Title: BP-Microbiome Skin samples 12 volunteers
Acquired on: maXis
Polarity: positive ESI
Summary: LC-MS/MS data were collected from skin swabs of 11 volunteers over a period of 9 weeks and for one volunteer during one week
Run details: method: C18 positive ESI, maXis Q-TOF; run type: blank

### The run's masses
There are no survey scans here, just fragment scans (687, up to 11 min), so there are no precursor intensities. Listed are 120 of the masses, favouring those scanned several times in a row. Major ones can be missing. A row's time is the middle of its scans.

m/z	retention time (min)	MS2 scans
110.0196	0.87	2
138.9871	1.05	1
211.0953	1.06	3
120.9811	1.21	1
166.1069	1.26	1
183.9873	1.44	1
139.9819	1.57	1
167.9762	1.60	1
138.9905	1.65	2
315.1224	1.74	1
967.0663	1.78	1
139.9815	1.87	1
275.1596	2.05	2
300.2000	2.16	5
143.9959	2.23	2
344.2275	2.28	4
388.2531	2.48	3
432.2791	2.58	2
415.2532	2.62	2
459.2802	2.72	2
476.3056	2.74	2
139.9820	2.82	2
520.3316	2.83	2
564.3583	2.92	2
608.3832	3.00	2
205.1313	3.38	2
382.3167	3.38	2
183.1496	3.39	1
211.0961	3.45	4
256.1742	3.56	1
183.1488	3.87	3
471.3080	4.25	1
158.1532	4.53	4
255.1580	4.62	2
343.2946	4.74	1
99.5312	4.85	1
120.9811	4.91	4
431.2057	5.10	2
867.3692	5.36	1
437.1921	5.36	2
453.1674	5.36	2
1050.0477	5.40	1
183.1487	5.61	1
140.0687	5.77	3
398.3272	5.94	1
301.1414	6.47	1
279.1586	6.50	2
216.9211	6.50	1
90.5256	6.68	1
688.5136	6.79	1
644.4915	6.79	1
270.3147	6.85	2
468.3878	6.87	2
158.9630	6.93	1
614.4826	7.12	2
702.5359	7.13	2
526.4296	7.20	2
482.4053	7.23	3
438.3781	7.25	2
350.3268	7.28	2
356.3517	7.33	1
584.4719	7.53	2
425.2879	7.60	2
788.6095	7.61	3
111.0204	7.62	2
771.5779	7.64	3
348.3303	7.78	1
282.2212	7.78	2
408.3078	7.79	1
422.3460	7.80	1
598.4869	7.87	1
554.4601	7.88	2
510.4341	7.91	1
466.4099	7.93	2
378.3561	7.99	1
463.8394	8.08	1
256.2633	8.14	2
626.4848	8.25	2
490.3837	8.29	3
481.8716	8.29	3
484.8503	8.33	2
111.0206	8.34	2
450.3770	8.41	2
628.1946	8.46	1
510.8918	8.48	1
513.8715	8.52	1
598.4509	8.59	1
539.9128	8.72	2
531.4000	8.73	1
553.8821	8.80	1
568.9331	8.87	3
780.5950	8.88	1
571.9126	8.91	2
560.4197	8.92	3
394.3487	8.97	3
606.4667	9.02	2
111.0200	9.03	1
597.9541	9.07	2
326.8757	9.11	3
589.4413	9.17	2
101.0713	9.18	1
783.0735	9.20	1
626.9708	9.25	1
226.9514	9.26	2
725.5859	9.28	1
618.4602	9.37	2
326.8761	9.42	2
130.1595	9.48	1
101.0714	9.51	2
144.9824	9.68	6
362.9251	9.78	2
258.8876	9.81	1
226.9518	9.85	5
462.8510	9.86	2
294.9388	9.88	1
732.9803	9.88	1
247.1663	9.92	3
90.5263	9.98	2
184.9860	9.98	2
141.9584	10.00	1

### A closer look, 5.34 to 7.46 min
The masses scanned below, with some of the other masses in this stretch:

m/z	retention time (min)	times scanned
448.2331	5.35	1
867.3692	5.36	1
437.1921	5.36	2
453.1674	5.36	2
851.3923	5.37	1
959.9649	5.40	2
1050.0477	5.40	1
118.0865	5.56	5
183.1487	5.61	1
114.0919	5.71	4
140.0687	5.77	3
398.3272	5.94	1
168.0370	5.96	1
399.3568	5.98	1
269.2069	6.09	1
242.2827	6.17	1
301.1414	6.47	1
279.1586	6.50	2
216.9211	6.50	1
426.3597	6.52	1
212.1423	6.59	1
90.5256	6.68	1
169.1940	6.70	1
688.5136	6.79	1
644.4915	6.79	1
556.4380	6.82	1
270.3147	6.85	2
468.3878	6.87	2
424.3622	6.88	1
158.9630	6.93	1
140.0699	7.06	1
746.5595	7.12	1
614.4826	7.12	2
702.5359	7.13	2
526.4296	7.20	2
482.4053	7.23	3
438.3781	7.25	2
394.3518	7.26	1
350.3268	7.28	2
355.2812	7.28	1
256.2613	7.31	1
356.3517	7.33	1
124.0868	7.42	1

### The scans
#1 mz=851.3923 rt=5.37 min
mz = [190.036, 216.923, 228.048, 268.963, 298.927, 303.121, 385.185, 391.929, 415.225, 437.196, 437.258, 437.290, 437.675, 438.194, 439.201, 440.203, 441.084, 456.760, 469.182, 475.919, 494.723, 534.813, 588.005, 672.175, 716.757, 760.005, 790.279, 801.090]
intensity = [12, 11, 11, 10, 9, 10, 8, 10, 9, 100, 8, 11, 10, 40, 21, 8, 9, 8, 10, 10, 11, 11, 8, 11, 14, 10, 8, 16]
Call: [2M+Na]+ of C24H30O6; a weak lead is Dimethyldibenzylidene sorbitol, Cc1ccc(C2OC3COC(c4ccc(C)c(C)c4)OC3C(C(O)CO)O2)cc1C or something close to it. Another ion of the same compound would help confirm this. Confidence 0.58.
Peak assignments:
441.084 C22H17O10+

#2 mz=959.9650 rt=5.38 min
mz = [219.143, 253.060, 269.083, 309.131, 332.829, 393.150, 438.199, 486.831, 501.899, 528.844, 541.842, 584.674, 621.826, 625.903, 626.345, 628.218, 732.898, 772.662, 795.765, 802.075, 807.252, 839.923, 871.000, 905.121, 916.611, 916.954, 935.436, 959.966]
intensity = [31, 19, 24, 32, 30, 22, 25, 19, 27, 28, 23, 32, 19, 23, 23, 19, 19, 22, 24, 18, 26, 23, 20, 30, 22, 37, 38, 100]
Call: Neutral losses: HNCO to 916.954. No formula scored well. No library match.

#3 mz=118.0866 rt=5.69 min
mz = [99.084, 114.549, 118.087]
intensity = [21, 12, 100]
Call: Tentative composition C5H12NO2+. A better scan would help confirm this.

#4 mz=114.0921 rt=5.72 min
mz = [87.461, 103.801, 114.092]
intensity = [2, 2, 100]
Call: Ion formula C6H12NO+; adduct and structure open. A better scan would help confirm this.

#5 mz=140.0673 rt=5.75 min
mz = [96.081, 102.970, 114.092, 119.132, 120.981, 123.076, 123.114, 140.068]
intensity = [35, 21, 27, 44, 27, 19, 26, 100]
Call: Tentative composition C5H11NNaO2+. Another ion of the same compound would help confirm this.

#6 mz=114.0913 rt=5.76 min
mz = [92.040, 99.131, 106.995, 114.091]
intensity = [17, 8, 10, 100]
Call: Ion formula C6H12NO+; adduct and structure open.

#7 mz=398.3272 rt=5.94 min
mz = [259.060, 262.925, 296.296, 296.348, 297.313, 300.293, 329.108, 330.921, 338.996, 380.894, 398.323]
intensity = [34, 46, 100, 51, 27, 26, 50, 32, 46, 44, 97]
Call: Tentative composition C23H44NO4+. A better scan would help confirm this.

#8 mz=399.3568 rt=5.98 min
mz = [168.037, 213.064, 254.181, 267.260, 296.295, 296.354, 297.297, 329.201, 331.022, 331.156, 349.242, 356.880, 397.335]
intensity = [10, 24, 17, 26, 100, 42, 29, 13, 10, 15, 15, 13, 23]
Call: Tentative composition C23H47N2O3+.

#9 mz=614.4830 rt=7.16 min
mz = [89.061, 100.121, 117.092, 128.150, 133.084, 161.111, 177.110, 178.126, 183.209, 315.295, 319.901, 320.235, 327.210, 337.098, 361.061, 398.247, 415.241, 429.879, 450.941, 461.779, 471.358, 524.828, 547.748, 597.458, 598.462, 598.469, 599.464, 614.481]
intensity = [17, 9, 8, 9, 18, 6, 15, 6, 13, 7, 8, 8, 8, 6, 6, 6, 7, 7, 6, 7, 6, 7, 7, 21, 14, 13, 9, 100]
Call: Tentative composition C31H68NO10+.

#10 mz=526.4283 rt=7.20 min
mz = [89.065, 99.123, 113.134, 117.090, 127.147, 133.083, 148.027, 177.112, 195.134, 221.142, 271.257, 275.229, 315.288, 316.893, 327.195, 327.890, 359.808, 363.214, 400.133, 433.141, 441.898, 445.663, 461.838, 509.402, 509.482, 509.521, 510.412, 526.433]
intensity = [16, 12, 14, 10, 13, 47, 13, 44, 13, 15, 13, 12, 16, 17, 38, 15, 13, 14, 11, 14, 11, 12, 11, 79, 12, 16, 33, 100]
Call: Tentative composition C27H60NO8+. A better scan would help confirm this. Some main peaks are unassigned, so the spectrum may be mixed.

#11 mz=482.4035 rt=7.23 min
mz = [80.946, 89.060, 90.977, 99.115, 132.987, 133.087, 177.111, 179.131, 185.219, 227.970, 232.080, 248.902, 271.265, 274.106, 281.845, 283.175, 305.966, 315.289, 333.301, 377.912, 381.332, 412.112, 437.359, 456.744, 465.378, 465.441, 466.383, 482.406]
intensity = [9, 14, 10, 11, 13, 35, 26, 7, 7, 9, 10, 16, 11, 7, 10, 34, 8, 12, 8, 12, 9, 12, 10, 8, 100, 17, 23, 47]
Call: Likely formula C25H52O7 ([M+NH4]+, ion C25H56NO7+). Confidence 0.84. Class: Organooxygen compounds. A better scan would help confirm this.
Candidates for C25H52O7 [M+NH4]+, with the chance of each:
27% CCCCCCCCCCCCCOCCOCCOCCOCCOCCOCCO
12% CC(C)CCCCCCCCCCOCCOCCOCCOCCOCCOCCO
61% not listed
Peak assignments:
99.115 C7H15+
283.175 C12H27O7+
333.301 C19H41O4+
381.332 C24H45O3+
465.378 C25H53O7+
482.406 C25H56NO7+ (precursor)

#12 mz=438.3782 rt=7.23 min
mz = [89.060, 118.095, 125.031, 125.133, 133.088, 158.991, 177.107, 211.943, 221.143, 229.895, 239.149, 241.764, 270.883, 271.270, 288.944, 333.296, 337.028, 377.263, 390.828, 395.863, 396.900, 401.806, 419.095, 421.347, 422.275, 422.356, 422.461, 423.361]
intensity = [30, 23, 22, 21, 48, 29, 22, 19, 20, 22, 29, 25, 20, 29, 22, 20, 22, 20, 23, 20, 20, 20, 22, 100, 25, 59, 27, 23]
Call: Ion formula C23H52NO6+; adduct and structure open. A better scan would help confirm this. Some main peaks are unassigned, so the spectrum may be mixed.

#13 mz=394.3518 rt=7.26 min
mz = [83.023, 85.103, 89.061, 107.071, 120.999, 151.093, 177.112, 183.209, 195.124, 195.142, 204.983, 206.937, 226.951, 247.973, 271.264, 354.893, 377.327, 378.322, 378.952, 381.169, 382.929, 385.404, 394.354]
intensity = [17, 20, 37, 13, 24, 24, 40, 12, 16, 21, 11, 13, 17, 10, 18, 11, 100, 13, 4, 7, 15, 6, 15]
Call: Ion formula C21H48NO5+; adduct and structure open. A better scan would help confirm this.

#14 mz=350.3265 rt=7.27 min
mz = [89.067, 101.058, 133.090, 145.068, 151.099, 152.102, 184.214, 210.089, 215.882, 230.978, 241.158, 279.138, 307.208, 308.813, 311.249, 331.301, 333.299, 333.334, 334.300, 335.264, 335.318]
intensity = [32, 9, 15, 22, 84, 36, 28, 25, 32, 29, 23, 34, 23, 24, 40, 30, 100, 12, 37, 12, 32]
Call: [M+NH4]+ of C19H40O4; probably 2-[2-(2-tridecoxyethoxy)ethoxy]ethanol, CCCCCCCCCCCCCOCCOCCOCCO or a near isomer. Some main peaks are unassigned, so the spectrum may be mixed.

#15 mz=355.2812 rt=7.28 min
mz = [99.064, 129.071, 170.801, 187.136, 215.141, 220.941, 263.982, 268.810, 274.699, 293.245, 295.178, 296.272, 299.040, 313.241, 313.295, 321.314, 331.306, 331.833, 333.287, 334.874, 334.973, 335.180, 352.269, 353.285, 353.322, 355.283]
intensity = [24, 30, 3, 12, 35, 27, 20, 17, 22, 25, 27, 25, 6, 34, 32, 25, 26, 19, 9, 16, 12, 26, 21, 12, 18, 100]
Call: Comes out with scan 14, and the two masses fit one molecule, C19H40O4, as [M+NH4]+ there and [M+Na]+ here. From this scan alone: Tentative composition C21H39O4+. A better scan would help confirm this. Some main peaks are unassigned, so the spectrum may be mixed.

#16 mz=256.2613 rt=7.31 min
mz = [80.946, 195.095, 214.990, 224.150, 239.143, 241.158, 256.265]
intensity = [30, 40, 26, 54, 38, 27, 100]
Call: Tentative composition C16H34NO+. A better scan would help confirm this. Some main peaks are unassigned, so the spectrum may be mixed.

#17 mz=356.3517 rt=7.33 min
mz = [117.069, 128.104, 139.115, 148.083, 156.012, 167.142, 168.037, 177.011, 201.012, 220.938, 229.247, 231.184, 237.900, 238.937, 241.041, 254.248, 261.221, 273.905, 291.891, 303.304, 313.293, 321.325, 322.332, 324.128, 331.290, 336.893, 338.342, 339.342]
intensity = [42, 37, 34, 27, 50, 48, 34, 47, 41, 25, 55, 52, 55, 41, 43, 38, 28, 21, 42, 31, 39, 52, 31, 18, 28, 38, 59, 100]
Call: Tentative composition C22H46NO2+. Some main peaks are unassigned, so the spectrum may be mixed.

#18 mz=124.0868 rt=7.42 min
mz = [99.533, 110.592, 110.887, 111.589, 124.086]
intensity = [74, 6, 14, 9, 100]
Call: Tentative composition C6H10N3+. A better scan would help confirm this.

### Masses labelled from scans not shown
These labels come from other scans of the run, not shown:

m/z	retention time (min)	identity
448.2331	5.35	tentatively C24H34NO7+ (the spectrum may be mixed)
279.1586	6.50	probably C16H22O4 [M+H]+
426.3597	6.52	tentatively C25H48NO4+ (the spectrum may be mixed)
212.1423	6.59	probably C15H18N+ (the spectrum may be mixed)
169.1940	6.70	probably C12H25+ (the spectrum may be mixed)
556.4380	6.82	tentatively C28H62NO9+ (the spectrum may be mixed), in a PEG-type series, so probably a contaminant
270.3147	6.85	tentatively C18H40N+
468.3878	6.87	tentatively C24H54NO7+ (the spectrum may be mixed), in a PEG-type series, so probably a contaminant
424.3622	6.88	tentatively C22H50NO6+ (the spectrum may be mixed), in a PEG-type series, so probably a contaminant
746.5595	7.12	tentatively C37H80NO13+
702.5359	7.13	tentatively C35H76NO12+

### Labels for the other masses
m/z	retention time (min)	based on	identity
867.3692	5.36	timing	probably [2M+K]+ of the molecule that gives 851.3923 (tentatively Dimethyldibenzylidene sorbitol or an isomer)
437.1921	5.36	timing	probably [M+Na]+ of the molecule that gives 851.3923 (tentatively Dimethyldibenzylidene sorbitol or an isomer)
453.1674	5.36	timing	probably [M+K]+ of the molecule that gives 851.3923 (tentatively Dimethyldibenzylidene sorbitol or an isomer)
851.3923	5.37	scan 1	tentatively Dimethyldibenzylidene sorbitol or an isomer, C24H30O6 [2M+Na]+
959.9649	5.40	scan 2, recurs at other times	no label (perhaps background, or a peak's tail)
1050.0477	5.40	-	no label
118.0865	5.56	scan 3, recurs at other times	tentatively C5H12NO2+ (perhaps background, or a peak's tail)
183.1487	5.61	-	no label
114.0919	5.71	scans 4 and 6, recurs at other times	probably C6H12NO+ (perhaps background, or a peak's tail)
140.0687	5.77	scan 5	tentatively C5H11NNaO2+
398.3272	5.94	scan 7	tentatively C23H44NO4+
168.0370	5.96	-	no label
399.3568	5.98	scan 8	tentatively C23H47N2O3+
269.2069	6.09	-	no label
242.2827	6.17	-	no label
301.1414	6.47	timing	probably [M+Na]+ of the molecule that gives 279.1586 (C16H22O4)
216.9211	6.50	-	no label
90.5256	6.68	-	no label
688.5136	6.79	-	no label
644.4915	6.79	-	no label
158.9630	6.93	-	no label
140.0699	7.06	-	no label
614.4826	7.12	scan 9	tentatively C31H68NO10+, in a PEG-type series, so probably a contaminant
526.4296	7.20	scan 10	tentatively C27H60NO8+ (the spectrum may be mixed), in a PEG-type series, so probably a contaminant
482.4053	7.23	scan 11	probably C25H52O7 [M+NH4]+, in a PEG-type series, so probably a contaminant
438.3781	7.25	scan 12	probably C23H52NO6+ (the spectrum may be mixed), in a PEG-type series, so probably a contaminant
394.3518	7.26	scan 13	probably C21H48NO5+, in a PEG-type series, so probably a contaminant
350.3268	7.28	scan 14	likely 2-[2-(2-tridecoxyethoxy)ethoxy]ethanol or an isomer, C19H40O4 [M+NH4]+ (the spectrum may be mixed), usually a lab contaminant
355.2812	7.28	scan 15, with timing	tentatively C21H39O4+ (the spectrum may be mixed), though it may just be [M+Na]+ of the molecule that gives 350.3268 (likely 2-[2-(2-tridecoxyethoxy)ethoxy]ethanol or an isomer), usually a lab contaminant
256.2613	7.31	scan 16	tentatively C16H34NO+ (the spectrum may be mixed)
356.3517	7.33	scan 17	tentatively C22H46NO2+ (the spectrum may be mixed)
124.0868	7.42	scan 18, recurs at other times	tentatively C6H10N3+ (perhaps background, or a peak's tail)

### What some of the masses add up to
- At 5.37 min, 4 masses probably come from one molecule, tentatively Dimethyldibenzylidene sorbitol or an isomer (C24H30O6): 851.3923 [2M+Na]+, 437.1921 [M+Na]+, 453.1674 [M+K]+ and 867.3692 [2M+K]+.
- At 6.50 min, 2 masses probably come from one molecule, C16H22O4: 279.1586 [M+H]+ and 301.1414 [M+Na]+.